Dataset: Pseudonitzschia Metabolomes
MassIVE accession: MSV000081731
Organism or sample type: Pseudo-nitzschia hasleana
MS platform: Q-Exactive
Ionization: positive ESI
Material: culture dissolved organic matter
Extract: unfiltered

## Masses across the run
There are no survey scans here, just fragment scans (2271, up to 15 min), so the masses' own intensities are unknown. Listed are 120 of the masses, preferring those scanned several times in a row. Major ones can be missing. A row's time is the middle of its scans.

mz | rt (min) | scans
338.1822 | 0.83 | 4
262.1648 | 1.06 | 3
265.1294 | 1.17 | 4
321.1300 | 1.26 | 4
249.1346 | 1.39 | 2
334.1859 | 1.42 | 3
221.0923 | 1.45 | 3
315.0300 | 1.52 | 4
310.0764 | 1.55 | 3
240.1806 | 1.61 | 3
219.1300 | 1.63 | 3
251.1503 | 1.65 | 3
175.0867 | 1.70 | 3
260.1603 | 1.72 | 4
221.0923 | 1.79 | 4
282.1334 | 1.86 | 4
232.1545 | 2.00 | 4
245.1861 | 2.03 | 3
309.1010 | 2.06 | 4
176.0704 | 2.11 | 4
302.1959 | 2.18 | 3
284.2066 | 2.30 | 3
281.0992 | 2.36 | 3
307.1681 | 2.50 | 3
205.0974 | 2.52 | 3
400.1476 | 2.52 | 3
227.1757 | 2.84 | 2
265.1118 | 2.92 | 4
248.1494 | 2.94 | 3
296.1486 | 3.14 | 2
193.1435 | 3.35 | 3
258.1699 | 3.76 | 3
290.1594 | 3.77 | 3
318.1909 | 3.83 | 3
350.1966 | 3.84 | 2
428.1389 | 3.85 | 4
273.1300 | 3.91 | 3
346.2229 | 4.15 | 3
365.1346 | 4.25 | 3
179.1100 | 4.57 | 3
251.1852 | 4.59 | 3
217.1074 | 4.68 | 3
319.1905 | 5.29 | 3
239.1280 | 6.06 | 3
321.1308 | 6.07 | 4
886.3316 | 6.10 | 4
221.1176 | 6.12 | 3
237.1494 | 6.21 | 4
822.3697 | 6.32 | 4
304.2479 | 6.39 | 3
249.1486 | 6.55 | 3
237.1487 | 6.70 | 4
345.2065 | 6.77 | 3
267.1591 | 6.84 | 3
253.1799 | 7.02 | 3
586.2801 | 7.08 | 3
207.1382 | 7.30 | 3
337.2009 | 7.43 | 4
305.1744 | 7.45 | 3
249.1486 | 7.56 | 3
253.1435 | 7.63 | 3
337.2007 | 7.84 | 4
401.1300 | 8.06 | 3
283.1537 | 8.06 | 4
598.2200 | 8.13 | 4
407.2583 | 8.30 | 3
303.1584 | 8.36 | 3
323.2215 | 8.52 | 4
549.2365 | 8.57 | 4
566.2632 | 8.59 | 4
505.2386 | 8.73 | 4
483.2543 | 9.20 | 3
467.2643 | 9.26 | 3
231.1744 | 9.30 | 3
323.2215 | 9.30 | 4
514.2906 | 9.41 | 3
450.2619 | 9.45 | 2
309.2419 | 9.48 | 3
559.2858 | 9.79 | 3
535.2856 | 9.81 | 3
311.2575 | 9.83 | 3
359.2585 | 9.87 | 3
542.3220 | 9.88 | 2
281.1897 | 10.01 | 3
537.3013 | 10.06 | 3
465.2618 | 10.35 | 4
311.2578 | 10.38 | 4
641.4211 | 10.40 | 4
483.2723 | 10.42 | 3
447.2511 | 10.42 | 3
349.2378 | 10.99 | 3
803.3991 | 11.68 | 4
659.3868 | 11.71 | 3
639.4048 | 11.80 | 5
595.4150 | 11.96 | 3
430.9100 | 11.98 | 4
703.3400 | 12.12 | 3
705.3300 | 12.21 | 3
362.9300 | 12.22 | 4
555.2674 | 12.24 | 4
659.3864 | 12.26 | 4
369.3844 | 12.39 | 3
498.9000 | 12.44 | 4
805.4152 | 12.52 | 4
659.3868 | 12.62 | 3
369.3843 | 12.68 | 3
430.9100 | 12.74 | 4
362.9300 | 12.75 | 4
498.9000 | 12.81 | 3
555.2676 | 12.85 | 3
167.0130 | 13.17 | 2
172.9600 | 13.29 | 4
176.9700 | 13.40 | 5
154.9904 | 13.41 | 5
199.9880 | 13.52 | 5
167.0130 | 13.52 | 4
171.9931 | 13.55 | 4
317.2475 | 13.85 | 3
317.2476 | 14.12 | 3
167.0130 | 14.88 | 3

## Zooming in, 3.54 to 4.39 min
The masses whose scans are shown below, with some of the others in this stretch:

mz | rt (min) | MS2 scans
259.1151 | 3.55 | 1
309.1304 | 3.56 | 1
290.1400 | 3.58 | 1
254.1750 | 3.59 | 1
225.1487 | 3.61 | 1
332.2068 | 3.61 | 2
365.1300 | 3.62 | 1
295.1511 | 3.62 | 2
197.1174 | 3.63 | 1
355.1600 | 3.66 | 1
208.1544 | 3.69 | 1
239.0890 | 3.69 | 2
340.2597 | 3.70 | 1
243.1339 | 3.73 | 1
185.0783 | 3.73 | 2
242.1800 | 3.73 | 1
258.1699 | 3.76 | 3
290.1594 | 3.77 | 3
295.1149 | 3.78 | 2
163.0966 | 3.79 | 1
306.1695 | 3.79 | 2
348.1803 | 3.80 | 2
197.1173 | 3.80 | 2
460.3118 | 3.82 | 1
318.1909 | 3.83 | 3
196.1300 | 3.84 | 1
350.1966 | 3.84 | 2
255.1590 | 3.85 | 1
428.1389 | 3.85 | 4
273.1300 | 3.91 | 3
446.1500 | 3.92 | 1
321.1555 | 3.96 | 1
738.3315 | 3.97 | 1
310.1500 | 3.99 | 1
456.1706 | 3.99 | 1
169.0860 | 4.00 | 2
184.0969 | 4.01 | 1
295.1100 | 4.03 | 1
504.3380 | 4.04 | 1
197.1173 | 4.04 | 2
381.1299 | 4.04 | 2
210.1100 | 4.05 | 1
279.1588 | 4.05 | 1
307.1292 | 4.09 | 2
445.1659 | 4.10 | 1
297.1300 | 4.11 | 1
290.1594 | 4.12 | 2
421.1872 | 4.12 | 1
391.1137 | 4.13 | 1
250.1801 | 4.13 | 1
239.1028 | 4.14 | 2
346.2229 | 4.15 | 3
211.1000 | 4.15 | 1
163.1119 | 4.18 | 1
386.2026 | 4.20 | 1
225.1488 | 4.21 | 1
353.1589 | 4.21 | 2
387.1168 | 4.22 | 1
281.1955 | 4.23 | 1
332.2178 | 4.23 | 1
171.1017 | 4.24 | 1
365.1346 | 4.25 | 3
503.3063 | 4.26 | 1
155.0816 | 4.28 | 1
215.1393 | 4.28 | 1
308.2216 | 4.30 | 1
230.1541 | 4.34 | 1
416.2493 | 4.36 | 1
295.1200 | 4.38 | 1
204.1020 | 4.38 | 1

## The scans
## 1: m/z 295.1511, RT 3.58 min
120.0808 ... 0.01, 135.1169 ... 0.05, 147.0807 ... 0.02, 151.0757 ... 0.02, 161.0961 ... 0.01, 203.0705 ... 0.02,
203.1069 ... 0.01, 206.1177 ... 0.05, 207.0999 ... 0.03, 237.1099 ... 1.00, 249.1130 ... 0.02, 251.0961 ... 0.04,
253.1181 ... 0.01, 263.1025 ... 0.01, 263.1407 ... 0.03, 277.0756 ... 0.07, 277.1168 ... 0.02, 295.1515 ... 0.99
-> Candidate ion formulas, none certain: C12H27N2O2S2+, score 0.11. Small ions: 135.1169 C10H15+.

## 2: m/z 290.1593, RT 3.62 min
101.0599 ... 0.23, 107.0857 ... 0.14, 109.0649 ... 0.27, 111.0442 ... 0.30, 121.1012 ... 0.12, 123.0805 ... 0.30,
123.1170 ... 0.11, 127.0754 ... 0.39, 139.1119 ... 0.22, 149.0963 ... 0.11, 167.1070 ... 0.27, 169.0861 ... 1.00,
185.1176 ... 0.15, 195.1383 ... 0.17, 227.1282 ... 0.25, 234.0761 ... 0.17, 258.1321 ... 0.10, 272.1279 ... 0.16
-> C13H24NO6+; most likely C13H20O6 as [M+NH4]+. No structure assigned.
Possible structures for C13H20O6 [M+NH4]+ (probability): 6,8-dioxotridecanedioic acid, O=C(O)CCCCC(=O)CC(=O)CCCCC(=O)O: 0.05; CCC1CC(=O)OC(C)CC(=O)OC(C)CC(=O)O1: 0.03; CC(C)(CC(=O)CC(=O)CC(C)(C)C(=O)O)C(=O)O (in silico): 0.03; something else: 0.89
Peak assignments: 101.0599 C5H9O2+; 107.0857 C8H11+; 109.0649 C7H9O+; 111.0442 C6H7O2+; 121.1012 C9H13+; 123.0805 C8H11O+; 123.1170 C9H15+; 127.0754 C7H11O2+; 139.1119 C9H15O+; 149.0963 C10H13O+; 167.1070 C10H15O2+; 169.0861 C9H13O3+; 185.1176 C10H17O3+; 195.1383 C12H19O2+ (loss of CH5NO4); 227.1282 C12H19O4+ (loss of CH5NO2)

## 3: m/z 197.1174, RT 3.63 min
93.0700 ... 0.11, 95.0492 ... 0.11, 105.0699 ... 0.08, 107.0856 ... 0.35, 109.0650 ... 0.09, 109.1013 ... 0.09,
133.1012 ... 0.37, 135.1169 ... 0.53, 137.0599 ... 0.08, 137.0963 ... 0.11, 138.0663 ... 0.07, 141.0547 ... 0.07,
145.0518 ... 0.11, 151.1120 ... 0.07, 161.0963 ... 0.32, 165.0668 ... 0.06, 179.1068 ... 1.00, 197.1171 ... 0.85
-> Loliolide, C11H16O3, [M+H]+, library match (level 2). SMILES C1(O)CC(C)(C)C2=CC(=O)OC2(C)C1. Compound class: Benzofurans.
Peak assignments: 93.0700 C7H9+; 95.0492 C6H7O+; 105.0699 C8H9+ (loss of C3H8O3); 107.0856 C8H11+ (loss of C3H6O3); 109.0650 C7H9O+ (loss of C4H8O2); 109.1013 C8H13+ (loss of C3H4O3); 133.1012 C10H13+ (loss of CH2O2 + H2O); 135.1169 C10H15+ (loss of CH2O3); 137.0599 C8H9O2+ (loss of C3H8O); 137.0963 C9H13O+ (loss of C2H4O2); 151.1120 C10H15O+ (loss of CH2O2); 161.0963 C11H13O+ (loss of 2 H2O); 179.1068 C11H15O2+ (loss of H2O); 197.1171 C11H17O3+ precursor

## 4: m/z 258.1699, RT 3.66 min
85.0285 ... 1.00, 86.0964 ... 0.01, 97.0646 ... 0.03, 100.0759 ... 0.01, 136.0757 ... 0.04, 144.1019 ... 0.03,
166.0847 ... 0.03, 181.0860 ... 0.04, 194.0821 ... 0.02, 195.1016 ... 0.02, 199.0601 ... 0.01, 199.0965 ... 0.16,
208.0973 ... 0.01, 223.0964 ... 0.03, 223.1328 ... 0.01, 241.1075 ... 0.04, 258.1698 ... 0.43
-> CAR 6:1, C13H23NO4, [M+H]+; acylcarnitine by its class-specific fragments.
Peak assignments: 85.0285 C4H5O2+; 136.0757 C8H10NO+; 199.0965 C10H15O4+ (loss of C3H9N); 258.1698 C13H24NO4+ precursor

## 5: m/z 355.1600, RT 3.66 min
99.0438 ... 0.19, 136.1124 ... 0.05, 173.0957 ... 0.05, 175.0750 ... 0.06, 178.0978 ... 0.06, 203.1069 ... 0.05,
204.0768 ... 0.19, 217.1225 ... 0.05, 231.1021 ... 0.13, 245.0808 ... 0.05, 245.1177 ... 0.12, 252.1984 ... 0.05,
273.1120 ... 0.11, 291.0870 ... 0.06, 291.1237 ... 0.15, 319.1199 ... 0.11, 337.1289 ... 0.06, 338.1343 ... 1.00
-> Candidate ion formulas, none certain: C13H25F2N4O3S+, score 0.08. Neutral losses: NH3 to 338.1343. Small ions: 99.0438 C5H7O2+.

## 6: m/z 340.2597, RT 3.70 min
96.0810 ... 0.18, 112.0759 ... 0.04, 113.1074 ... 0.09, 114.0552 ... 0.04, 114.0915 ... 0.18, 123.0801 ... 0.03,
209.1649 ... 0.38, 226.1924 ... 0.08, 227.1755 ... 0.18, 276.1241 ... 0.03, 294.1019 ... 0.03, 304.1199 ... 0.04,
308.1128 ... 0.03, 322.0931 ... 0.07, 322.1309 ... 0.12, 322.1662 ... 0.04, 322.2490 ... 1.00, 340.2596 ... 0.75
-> [M+H]+ of C18H33N3O3; best candidate, uncertain: O=C1CCCCCNC(=O)CCCCCNC(=O)CCCCCN1. Class: Lactams.
Possible structures (probability): O=C1CCCCCNC(=O)CCCCCNC(=O)CCCCCN1 as [M+H]+: 0.67; 6-[6-(6-aminohexanoylamino)hexanoylamino]hexanoic acid, NCCCCCC(=O)NCCCCCC(=O)NCCCCCC(=O)O as [M+H-H2O]+: 0.03; something else: 0.30
Peak assignments: 96.0810 C6H10N+; 113.1074 C6H13N2+; 114.0915 C6H12NO+; 209.1649 C12H21N2O+; 226.1924 C12H24N3O+; 227.1755 C12H23N2O2+; 322.2490 C18H32N3O2+ (loss of H2O); 340.2596 C18H34N3O3+ precursor

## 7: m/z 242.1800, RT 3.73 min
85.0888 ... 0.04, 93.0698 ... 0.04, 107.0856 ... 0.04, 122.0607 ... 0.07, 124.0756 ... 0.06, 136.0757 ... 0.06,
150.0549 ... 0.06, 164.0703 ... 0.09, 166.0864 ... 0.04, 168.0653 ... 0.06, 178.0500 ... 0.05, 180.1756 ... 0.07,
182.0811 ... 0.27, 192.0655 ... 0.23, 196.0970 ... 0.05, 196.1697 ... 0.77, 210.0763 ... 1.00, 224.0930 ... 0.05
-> Unassigned.

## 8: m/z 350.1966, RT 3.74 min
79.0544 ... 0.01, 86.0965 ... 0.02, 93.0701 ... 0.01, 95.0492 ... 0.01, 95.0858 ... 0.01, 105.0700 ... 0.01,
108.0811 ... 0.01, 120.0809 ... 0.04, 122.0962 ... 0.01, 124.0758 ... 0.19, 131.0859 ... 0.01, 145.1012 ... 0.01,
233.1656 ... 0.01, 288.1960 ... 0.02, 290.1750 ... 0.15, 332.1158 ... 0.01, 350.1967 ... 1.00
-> Ion formula probably C19H28NO5+.
Peak assignments: 86.0965 C5H12N+; 93.0701 C7H9+; 95.0492 C6H7O+; 108.0811 C7H10N+; 120.0809 C8H10N+; 124.0758 C7H10NO+; 131.0859 C10H11+; 288.1960 C18H26NO2+ (loss of CH2O3); 290.1750 C17H24NO3+ (loss of C2H4O2); 350.1967 C19H28NO5+ precursor

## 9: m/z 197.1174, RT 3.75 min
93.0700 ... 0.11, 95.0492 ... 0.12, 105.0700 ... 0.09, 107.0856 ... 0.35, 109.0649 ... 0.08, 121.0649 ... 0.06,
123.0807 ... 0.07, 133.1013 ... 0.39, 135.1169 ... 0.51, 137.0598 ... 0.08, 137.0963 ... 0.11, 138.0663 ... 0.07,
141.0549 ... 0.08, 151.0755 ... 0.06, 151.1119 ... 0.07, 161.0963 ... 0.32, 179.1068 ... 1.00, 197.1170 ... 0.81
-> Neutral formula C11H16O3 ([M+H]+); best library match Loliolide, SMILES CC1(C)CC(O)CC2(C)OC(=O)C=C12. Class: Organoheterocyclic compounds > Benzofurans.
Peak assignments: 93.0700 C7H9+; 95.0492 C6H7O+; 105.0700 C8H9+ (loss of C3H8O3); 107.0856 C8H11+ (loss of C3H6O3); 109.0649 C7H9O+ (loss of C4H8O2); 121.0649 C8H9O+ (loss of C3H8O2); 123.0807 C8H11O+ (loss of C3H6O2); 133.1013 C10H13+ (loss of CH2O2 + H2O); 135.1169 C10H15+ (loss of CH2O3); 137.0598 C8H9O2+ (loss of C3H8O); 137.0963 C9H13O+ (loss of C2H4O2); 151.0755 C9H11O2+ (loss of C2H6O); 151.1119 C10H15O+ (loss of CH2O2); 161.0963 C11H13O+ (loss of 2 H2O); 179.1068 C11H15O2+ (loss of H2O); 197.1170 C11H17O3+ precursor

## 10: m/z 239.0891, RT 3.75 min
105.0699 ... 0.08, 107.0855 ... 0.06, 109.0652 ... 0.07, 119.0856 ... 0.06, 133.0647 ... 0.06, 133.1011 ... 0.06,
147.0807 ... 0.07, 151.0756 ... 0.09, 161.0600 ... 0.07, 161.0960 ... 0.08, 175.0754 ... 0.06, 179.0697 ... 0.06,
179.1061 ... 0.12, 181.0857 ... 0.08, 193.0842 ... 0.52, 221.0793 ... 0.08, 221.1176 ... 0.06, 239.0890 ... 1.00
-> C10H16NaO5+; most likely C10H16O5 as [M+Na]+. No structure assigned.
Peak assignments: 105.0699 C8H9+; 107.0855 C8H11+; 109.0652 C7H9O+; 119.0856 C9H11+; 133.0647 C9H9O+; 147.0807 C10H11O+; 151.0756 C9H11O2+; 161.0600 C10H9O2+; 179.0697 C10H11O3+; 181.0857 C10H13O3+; 193.0842 C9H14NaO3+ (loss of CH2O2); 221.0793 C10H14NaO4+ (loss of H2O); 239.0890 C10H16NaO5+ precursor

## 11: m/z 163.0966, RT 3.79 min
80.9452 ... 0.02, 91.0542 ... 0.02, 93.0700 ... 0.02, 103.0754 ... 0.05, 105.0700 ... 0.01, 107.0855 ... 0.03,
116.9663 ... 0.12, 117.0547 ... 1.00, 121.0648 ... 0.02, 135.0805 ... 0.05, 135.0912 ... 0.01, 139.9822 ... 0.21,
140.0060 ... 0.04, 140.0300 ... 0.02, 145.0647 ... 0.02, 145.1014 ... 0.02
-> Candidate ion formulas, none certain: C7H15O4+, score 0.47. Neutral losses: C2H6O to 117.0547. Small ions: 117.0547 C5H9O3+, 103.0754 C5H11O2+.

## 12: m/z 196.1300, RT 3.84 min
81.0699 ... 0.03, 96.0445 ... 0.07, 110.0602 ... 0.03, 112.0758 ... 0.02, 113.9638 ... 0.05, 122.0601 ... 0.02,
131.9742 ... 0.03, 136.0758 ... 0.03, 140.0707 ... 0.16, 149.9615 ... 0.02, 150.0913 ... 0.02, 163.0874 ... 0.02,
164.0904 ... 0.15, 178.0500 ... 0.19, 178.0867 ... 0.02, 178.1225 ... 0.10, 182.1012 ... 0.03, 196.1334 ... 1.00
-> Small ions: 150.0913 C9H12NO+, 136.0758 C8H10NO+, 122.0601 C7H8NO+. Commonly read as 136.0758 (tyrosine immonium), though other structures fit.

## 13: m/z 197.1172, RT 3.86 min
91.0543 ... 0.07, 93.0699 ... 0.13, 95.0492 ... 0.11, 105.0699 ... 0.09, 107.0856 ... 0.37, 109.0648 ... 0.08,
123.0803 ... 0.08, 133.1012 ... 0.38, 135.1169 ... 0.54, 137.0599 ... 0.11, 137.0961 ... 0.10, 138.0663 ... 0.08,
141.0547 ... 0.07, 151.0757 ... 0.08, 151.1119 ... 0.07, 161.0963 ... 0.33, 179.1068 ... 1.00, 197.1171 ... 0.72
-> Neutral formula C11H16O3 ([M+H]+); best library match Loliolide, SMILES CC1(C)CC(O)CC2(C)OC(=O)C=C12. Belongs to Organoheterocyclic compounds > Benzofurans.
Peak assignments: 91.0543 C7H7+; 93.0699 C7H9+; 95.0492 C6H7O+; 105.0699 C8H9+ (loss of C3H8O3); 107.0856 C8H11+ (loss of C3H6O3); 109.0648 C7H9O+ (loss of C4H8O2); 123.0803 C8H11O+ (loss of C3H6O2); 133.1012 C10H13+ (loss of CH2O2 + H2O); 135.1169 C10H15+ (loss of CH2O3); 137.0599 C8H9O2+ (loss of C3H8O); 137.0961 C9H13O+ (loss of C2H4O2); 151.0757 C9H11O2+ (loss of C2H6O); 151.1119 C10H15O+ (loss of CH2O2); 161.0963 C11H13O+ (loss of 2 H2O); 179.1068 C11H15O2+ (loss of H2O); 197.1171 C11H17O3+ precursor

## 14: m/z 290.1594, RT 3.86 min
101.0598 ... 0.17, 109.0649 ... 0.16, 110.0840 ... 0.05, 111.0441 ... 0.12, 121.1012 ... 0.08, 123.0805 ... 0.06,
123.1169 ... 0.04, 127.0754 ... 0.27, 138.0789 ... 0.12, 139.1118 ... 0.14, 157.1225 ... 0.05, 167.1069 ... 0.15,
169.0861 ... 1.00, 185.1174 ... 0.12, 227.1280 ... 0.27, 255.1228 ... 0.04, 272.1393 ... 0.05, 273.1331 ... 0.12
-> C13H24NO6+; most likely C13H20O6 as [M+NH4]+. No structure assigned.
Possible structures for C13H20O6 [M+NH4]+ (probability): 6,8-dioxotridecanedioic acid, O=C(O)CCCCC(=O)CC(=O)CCCCC(=O)O: 0.05; CCC1CC(=O)OC(C)CC(=O)OC(C)CC(=O)O1: 0.03; CC(C)(CC(=O)CC(=O)CC(C)(C)C(=O)O)C(=O)O (in silico): 0.03; something else: 0.89
Peak assignments: 101.0598 C5H9O2+; 109.0649 C7H9O+; 111.0441 C6H7O2+; 121.1012 C9H13+; 123.0805 C8H11O+; 127.0754 C7H11O2+; 139.1118 C9H15O+; 157.1225 C9H17O2+; 167.1069 C10H15O2+; 169.0861 C9H13O3+; 185.1174 C10H17O3+; 227.1280 C12H19O4+ (loss of CH5NO2); 255.1228 C13H19O5+ (loss of H2O + NH3); 273.1331 C13H21O6+ (loss of NH3)

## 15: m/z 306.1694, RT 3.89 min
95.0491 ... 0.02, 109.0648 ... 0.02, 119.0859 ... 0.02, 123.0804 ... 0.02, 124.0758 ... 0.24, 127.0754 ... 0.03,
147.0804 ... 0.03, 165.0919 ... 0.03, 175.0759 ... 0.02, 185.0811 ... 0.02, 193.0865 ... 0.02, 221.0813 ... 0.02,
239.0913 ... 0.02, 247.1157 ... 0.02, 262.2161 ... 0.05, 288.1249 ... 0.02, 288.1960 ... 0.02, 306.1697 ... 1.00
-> Candidate ion formulas, none certain: C17H24NO4+, score 0.63. If right, neutral C17H23NO4, [M+H]+. Under C17H24NO4+: fragments: 221.0813 C12H13O4+, 193.0865 C11H13O3+, 185.0811 C9H13O4+, 175.0759 C11H11O2+, 165.0919 C10H13O2+, 147.0804 C10H11O+, 127.0754 C7H11O2+, 124.0758 C7H10NO+, 123.0804 C8H11O+, 119.0859 C9H11+, 109.0648 C7H9O+, 95.0491 C6H7O+.

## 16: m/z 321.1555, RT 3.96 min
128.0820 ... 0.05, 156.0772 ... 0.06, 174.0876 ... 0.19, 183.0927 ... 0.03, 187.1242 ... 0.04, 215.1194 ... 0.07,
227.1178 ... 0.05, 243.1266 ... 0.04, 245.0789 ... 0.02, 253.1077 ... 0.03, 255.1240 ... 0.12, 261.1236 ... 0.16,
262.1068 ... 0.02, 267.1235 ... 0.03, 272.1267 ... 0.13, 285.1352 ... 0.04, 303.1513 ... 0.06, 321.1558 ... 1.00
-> C15H21N4O4+; most likely C15H20N4O4 as [M+H]+. No structure assigned. Class: Carboxylic acids and derivatives. A better scan would help confirm this.
Possible structures for C15H20N4O4 [M+H]+ (probability): NC(N)=NCCCC(=O)C(=O)NC(Cc1ccccc1)C(=O)O (in silico): 0.15; something else: 0.85
Peak assignments: 128.0820 C5H10N3O+; 156.0772 C6H10N3O2+; 174.0876 C6H12N3O3+; 183.0927 C12H11N2+; 187.1242 C12H15N2+; 227.1178 C14H15N2O+ (loss of CH6N2O3); 245.0789 C12H11N3O3+•; 253.1077 C14H13N4O+; 255.1240 C14H15N4O+; 261.1236 C14H17N2O3+ (loss of CH4N2O); 262.1068 C14H16NO4+ (loss of CH5N3); 267.1235 C15H15N4O+ (loss of 3 H2O); 272.1267 C14H16N4O2+•; 285.1352 C15H17N4O2+ (loss of 2 H2O); 321.1558 C15H21N4O4+ precursor

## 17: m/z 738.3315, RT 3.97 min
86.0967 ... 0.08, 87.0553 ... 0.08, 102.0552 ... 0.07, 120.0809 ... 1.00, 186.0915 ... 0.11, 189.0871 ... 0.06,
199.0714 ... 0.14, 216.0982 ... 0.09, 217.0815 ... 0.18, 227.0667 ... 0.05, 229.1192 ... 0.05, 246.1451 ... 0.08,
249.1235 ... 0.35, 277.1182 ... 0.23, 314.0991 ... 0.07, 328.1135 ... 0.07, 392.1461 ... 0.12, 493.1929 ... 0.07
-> Candidate ion formulas, none certain: C32H48N7O13+, score 0.14. Small ions: 120.0809 C8H10N+, 102.0552 C4H8NO2+, 87.0553 C3H7N2O+, 86.0967 C5H12N+. Commonly read as 120.0809 (phenylalanine immonium), though other structures fit.

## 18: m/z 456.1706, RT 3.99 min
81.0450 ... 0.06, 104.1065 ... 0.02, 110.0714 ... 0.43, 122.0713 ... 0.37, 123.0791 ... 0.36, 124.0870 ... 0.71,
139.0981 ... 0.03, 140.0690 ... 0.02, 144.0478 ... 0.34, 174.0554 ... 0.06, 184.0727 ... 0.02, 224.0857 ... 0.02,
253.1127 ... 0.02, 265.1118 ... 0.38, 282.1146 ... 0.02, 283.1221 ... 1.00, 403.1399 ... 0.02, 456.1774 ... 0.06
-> Candidate ion formulas, none certain: C22H26N5O4S+, score 0.44. Small ions: 124.0870 C6H10N3+, 122.0713 C6H8N3+, 110.0714 C5H8N3+, 81.0450 C4H5N2+. Commonly read as 110.0714 (histidine immonium), though other structures fit.

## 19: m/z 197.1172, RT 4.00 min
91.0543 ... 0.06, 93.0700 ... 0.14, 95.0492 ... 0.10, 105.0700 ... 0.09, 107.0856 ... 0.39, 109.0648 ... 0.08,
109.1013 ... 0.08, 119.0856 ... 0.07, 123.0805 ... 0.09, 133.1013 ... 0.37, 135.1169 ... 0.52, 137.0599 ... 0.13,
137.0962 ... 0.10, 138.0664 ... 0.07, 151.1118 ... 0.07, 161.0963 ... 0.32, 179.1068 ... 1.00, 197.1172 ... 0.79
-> Neutral formula C11H16O3 ([M+H]+); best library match Loliolide, SMILES CC1(C)CC(O)CC2(C)OC(=O)C=C12. Class: Organoheterocyclic compounds > Benzofurans.
Peak assignments: 91.0543 C7H7+; 93.0700 C7H9+; 95.0492 C6H7O+; 105.0700 C8H9+ (loss of C3H8O3); 107.0856 C8H11+ (loss of C3H6O3); 109.0648 C7H9O+ (loss of C4H8O2); 109.1013 C8H13+ (loss of C3H4O3); 119.0856 C9H11+ (loss of C2H6O3); 123.0805 C8H11O+ (loss of C3H6O2); 133.1013 C10H13+ (loss of CH2O2 + H2O); 135.1169 C10H15+ (loss of CH2O3); 137.0599 C8H9O2+ (loss of C3H8O); 137.0962 C9H13O+ (loss of C2H4O2); 151.1118 C10H15O+ (loss of CH2O2); 161.0963 C11H13O+ (loss of 2 H2O); 179.1068 C11H15O2+ (loss of H2O); 197.1172 C11H17O3+ precursor

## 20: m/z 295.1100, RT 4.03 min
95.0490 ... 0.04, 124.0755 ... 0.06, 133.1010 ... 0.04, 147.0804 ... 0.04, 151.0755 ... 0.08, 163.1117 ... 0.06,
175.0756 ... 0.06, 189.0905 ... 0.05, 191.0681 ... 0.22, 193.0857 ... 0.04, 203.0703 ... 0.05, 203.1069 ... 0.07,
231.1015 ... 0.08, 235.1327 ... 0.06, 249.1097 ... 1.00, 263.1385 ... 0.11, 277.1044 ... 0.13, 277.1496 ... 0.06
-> Small ions: 163.1117 C11H15O+, 151.0755 C9H11O2+, 124.0755 C7H10NO+.

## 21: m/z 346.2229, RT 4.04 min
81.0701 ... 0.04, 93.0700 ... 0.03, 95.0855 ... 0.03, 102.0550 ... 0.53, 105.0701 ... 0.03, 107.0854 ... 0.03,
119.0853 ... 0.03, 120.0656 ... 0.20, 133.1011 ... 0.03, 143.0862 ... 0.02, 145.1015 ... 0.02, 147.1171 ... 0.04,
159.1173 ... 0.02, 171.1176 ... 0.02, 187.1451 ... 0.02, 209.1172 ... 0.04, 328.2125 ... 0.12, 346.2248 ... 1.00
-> C17H32NO6+; most likely C17H31NO6 as [M+H]+. No structure assigned.
Peak assignments: 81.0701 C6H9+; 93.0700 C7H9+; 95.0855 C7H11+; 102.0550 C4H8NO2+; 105.0701 C8H9+; 107.0854 C8H11+; 119.0853 C9H11+; 120.0656 C4H10NO3+; 133.1011 C10H13+; 145.1015 C11H13+; 147.1171 C11H15+; 328.2125 C17H30NO5+ (loss of H2O); 346.2248 C17H32NO6+ precursor

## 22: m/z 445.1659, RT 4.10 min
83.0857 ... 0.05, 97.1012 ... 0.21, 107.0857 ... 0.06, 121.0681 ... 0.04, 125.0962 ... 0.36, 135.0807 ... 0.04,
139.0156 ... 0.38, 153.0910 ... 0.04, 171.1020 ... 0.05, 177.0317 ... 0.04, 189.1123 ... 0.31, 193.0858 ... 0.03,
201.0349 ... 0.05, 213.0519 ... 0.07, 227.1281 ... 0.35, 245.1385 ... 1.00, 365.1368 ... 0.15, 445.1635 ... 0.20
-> Candidate ion formulas, none certain: C22H30NaO6S+, score 0.37. Small ions: 171.1020 C9H15O3+, 125.0962 C8H13O+, 107.0857 C8H11+, 97.1012 C7H13+, 83.0857 C6H11+.

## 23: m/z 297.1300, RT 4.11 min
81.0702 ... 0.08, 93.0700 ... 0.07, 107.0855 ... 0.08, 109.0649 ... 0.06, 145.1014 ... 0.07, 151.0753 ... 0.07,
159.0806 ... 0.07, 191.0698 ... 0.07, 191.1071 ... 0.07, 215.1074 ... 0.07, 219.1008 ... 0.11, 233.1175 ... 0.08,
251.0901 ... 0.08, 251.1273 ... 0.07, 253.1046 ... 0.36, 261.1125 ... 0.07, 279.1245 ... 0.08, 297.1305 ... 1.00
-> Small ions: 145.1014 C11H13+, 109.0649 C7H9O+, 107.0855 C8H11+, 93.0700 C7H9+, 81.0702 C6H9+.

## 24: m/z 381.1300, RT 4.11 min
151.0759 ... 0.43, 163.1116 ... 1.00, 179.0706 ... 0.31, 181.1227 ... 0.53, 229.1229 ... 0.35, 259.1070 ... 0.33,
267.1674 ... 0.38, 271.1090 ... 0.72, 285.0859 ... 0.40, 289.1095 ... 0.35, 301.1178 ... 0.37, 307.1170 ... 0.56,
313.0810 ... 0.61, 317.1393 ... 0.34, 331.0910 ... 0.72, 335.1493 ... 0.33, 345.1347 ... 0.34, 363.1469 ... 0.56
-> C17H21N2O8+; most likely C17H20N2O8 as [M+H]+. No structure assigned. A better scan would help confirm this.
Peak assignments: 151.0759 C9H11O2+; 163.1116 C11H15O+; 179.0706 C10H11O3+; 181.1227 C11H17O2+; 229.1229 C15H17O2+; 271.1090 C15H15N2O3+; 301.1178 C16H17N2O4+ (loss of CH4O4); 307.1170 C16H19O6+ (loss of CH2N2O2)

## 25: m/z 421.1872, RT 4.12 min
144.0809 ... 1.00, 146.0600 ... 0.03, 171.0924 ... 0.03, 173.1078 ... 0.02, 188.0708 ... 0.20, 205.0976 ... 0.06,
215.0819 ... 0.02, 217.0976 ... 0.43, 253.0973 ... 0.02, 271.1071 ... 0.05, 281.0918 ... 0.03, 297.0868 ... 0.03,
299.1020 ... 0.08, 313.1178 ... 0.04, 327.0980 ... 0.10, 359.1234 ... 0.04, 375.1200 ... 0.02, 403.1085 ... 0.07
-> C23H25N4O4+; most likely C23H24N4O4 as [M+H]+. No structure assigned.
Possible structures for C23H24N4O4 [M+H]+ (probability): O=C(O)C(Cc1c[nH]c2ccccc12)NCNC(Cc1c[nH]c2ccccc12)C(=O)O (in silico): 0.12; something else: 0.88
Peak assignments: 144.0809 C10H10N+; 188.0708 C11H10NO2+; 205.0976 C11H13N2O2+; 217.0976 C12H13N2O2+; 271.1071 C15H15N2O3+; 299.1020 C16H15N2O4+

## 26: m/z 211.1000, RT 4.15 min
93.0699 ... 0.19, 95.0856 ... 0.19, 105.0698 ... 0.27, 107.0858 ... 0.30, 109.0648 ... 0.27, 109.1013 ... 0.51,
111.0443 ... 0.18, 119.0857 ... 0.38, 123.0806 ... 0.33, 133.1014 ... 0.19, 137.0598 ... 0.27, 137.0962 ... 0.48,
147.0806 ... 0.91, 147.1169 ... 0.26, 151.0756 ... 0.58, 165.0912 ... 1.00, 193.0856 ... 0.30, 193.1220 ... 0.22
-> Small ions: 147.1169 C11H15+, 133.1014 C10H13+, 119.0857 C9H11+, 109.1013 C8H13+, 107.0858 C8H11+, 105.0698 C8H9+, 95.0856 C7H11+, 93.0699 C7H9+.

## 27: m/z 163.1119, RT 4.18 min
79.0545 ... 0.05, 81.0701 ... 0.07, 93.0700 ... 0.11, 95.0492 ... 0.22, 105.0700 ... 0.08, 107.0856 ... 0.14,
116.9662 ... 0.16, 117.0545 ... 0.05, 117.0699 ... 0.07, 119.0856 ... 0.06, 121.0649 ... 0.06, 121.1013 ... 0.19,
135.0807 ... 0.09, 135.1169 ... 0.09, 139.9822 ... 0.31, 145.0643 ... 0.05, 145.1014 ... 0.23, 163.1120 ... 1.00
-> Composition C11H15O+; not identified further.
Peak assignments: 79.0545 C6H7+ (loss of C5H8O); 81.0701 C6H9+ (loss of C5H6O); 93.0700 C7H9+ (loss of C4H6O); 95.0492 C6H7O+ (loss of C5H8); 105.0700 C8H9+ (loss of C3H6O); 107.0856 C8H11+ (loss of C3H4O); 117.0699 C9H9+ (loss of C2H6O); 119.0856 C9H11+ (loss of C2H4O); 121.0649 C8H9O+ (loss of C3H6); 121.1013 C9H13+ (loss of C2H2O); 135.0807 C9H11O+ (loss of C2H4); 135.1169 C10H15+ (loss of CO); 145.1014 C11H13+ (loss of H2O); 163.1120 C11H15O+ precursor

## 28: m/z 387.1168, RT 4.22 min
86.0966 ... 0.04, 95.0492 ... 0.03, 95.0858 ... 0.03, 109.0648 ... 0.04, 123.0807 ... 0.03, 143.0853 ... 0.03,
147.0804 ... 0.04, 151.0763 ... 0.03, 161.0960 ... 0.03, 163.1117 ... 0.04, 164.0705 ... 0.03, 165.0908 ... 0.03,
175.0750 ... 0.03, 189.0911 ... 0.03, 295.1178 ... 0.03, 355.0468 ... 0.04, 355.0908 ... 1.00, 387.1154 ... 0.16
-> Ion formula probably C17H20N2NaO7+. Another ion of the same compound would help confirm this.
Peak assignments: 355.0908 C16H16N2NaO6+ (loss of CH4O); 387.1154 C17H20N2NaO7+ precursor

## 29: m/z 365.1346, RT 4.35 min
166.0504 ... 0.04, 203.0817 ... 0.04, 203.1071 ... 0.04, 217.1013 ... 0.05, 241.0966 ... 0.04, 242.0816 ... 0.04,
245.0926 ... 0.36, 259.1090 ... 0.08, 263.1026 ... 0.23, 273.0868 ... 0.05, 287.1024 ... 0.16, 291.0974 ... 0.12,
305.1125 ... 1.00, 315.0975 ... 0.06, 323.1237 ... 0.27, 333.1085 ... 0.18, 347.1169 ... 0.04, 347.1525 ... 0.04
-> Neutral losses: CH4O to 333.1085, C2H2O to 323.1237, C2H4O2 to 305.1125.

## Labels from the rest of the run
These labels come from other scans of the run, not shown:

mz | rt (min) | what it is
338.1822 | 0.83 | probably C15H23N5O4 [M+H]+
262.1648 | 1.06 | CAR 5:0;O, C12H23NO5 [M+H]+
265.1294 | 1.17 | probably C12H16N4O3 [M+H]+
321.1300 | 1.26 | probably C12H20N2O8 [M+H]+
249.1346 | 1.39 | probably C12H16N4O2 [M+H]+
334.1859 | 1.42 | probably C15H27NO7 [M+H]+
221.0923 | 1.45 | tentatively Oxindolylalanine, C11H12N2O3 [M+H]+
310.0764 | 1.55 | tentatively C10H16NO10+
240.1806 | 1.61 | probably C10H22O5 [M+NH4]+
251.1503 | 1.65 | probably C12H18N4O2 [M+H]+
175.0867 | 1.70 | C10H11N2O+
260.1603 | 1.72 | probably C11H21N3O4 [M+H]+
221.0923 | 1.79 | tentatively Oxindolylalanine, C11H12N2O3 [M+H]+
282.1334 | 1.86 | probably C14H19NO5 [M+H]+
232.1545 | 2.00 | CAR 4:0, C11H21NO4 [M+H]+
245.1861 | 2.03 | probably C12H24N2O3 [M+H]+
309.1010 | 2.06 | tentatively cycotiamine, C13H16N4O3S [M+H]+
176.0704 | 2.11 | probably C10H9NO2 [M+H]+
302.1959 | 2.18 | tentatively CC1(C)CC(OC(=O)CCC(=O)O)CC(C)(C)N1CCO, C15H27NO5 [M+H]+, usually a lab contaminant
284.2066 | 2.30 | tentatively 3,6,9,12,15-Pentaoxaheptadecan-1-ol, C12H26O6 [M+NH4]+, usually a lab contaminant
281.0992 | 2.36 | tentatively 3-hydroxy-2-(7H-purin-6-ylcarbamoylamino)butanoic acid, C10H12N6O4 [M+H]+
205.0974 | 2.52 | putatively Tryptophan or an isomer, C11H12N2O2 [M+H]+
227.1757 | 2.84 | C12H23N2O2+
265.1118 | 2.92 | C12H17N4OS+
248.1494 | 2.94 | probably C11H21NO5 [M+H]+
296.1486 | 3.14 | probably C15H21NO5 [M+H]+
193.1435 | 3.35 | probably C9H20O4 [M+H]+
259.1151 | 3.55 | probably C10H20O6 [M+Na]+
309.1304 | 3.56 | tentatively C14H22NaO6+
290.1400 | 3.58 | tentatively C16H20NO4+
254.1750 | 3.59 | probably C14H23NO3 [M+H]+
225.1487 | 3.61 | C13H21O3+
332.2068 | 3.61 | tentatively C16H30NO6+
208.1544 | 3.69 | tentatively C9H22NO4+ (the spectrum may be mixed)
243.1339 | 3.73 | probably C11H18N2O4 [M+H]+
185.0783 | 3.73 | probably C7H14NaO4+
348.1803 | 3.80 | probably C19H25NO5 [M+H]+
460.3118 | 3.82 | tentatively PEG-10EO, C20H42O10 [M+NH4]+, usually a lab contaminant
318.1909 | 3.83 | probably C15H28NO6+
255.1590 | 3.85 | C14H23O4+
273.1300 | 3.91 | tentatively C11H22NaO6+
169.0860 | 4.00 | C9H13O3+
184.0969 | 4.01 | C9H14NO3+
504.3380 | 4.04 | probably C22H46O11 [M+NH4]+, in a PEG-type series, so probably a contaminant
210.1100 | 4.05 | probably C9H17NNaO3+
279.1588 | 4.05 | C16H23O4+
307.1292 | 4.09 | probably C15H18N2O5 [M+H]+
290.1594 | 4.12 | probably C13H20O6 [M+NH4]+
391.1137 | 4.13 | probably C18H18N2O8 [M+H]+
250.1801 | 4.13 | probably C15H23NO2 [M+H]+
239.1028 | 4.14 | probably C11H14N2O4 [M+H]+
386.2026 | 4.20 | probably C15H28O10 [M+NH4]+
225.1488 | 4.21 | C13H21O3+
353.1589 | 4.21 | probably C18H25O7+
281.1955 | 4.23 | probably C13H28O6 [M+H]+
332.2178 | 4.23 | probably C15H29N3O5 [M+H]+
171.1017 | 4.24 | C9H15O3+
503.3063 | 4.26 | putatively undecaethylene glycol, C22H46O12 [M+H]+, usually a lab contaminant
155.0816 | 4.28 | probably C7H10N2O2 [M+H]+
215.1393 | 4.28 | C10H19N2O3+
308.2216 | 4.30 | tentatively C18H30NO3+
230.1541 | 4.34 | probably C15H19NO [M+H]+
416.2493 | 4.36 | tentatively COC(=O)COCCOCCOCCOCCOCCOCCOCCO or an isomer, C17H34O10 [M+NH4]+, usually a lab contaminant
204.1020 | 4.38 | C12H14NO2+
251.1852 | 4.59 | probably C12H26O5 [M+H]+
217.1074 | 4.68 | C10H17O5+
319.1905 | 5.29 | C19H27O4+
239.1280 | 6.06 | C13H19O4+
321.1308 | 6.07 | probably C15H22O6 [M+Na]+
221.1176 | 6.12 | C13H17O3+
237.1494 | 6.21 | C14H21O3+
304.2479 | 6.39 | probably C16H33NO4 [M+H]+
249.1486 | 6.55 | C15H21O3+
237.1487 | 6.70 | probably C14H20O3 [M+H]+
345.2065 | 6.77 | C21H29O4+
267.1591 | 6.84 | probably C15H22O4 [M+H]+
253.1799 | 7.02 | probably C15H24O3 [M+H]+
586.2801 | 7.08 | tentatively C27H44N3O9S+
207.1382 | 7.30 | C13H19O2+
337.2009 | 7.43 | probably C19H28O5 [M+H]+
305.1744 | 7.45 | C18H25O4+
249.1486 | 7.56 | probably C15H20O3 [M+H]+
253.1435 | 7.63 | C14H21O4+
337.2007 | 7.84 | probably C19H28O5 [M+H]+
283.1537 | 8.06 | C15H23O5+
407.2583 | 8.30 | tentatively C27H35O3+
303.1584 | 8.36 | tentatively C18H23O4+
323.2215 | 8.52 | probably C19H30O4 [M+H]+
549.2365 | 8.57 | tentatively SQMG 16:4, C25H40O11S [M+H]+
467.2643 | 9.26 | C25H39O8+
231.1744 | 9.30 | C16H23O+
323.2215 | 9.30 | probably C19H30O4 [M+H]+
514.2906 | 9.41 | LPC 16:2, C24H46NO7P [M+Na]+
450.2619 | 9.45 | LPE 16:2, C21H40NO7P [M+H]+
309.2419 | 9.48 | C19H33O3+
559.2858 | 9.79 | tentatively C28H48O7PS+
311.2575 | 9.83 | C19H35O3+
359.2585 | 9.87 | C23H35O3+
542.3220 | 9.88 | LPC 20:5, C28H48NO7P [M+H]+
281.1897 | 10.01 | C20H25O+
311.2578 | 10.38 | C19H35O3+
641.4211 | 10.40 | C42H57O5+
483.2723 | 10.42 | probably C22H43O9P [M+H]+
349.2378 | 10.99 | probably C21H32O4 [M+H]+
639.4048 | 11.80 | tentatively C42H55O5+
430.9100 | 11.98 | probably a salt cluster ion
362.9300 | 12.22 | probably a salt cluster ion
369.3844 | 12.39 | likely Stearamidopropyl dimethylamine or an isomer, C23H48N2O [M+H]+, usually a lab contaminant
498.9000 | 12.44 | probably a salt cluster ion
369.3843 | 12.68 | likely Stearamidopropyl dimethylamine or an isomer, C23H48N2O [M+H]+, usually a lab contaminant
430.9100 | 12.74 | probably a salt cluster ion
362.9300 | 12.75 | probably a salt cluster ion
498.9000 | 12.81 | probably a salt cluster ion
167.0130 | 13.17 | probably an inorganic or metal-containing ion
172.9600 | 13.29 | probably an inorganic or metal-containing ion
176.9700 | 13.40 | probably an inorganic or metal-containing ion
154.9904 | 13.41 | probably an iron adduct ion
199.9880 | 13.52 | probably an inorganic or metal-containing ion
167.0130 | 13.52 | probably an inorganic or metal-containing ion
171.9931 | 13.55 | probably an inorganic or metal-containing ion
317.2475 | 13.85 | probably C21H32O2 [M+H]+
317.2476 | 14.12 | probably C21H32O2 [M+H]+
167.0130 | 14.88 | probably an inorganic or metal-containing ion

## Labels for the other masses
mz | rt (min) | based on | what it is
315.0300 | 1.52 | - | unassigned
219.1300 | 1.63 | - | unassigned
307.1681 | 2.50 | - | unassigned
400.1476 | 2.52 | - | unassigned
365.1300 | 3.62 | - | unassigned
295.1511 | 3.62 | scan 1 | unassigned
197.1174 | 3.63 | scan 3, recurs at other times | putatively Loliolide, C11H16O3 [M+H]+ (perhaps background, or a peak's tail)
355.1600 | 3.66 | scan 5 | unassigned
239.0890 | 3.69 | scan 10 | probably C10H16O5 [M+Na]+
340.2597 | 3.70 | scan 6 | tentatively O=C1CCCCCNC(=O)CCCCCNC(=O)CCCCCN1, C18H33N3O3 [M+H]+, usually a lab contaminant
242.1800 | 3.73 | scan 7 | unassigned
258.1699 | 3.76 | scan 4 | CAR 6:1, C13H23NO4 [M+H]+
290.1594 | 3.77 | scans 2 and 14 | probably C13H20O6 [M+NH4]+
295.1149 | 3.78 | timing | probably [M+Na]+ of the molecule that gives 290.1594 (C13H20O6)
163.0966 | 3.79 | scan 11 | unassigned
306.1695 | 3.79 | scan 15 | unassigned
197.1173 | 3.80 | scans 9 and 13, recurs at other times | putatively Loliolide, C11H16O3 [M+H]+ (perhaps background, or a peak's tail)
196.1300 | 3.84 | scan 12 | unassigned
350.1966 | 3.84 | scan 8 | tentatively C19H28NO5+
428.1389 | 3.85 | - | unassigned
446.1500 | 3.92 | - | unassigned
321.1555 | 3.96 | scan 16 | probably C15H20N4O4 [M+H]+
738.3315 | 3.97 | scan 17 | unassigned
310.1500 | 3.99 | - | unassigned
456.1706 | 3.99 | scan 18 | unassigned
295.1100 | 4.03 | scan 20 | unassigned
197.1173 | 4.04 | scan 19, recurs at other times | putatively Loliolide, C11H16O3 [M+H]+ (perhaps background, or a peak's tail)
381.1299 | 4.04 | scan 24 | probably C17H20N2O8 [M+H]+
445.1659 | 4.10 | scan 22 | unassigned
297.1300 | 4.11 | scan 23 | unassigned
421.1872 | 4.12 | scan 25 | probably C23H24N4O4 [M+H]+
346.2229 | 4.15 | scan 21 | probably C17H31NO6 [M+H]+
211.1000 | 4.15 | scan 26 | unassigned
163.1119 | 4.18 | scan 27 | C11H15O+
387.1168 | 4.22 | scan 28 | tentatively C17H20N2NaO7+
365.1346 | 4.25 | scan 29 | unassigned
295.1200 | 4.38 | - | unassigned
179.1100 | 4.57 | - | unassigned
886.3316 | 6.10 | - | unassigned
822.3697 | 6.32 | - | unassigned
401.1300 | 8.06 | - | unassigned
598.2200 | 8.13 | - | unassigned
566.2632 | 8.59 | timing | probably [M+NH4]+ of the molecule that gives 549.2365 (tentatively SQMG 16:4)
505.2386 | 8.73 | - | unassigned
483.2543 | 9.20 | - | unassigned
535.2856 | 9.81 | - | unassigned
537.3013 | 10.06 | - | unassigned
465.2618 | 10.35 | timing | probably [M+H-H2O]+ of the molecule that gives 483.2723 (C22H43O9P)
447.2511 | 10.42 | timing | probably [M+H-2H2O]+ of the molecule that gives 483.2723 (C22H43O9P)
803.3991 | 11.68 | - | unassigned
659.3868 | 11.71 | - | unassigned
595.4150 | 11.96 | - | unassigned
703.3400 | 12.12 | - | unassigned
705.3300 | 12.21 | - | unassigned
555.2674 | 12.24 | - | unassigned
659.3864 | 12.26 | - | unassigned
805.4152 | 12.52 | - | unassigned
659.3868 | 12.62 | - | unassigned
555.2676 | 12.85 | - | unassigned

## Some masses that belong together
- At 3.77 min, 2 masses probably come from one molecule, C13H20O6: 290.1594 [M+NH4]+ and 295.1149 [M+Na]+.
- At 8.57 min, 2 masses probably come from one molecule, tentatively SQMG 16:4 (C25H40O11S): 549.2365 [M+H]+ and 566.2632 [M+NH4]+.
- At 10.42 min, 3 masses probably come from one molecule, C22H43O9P: 483.2723 [M+H]+, 465.2618 [M+H-H2O]+ and 447.2511 [M+H-2H2O]+.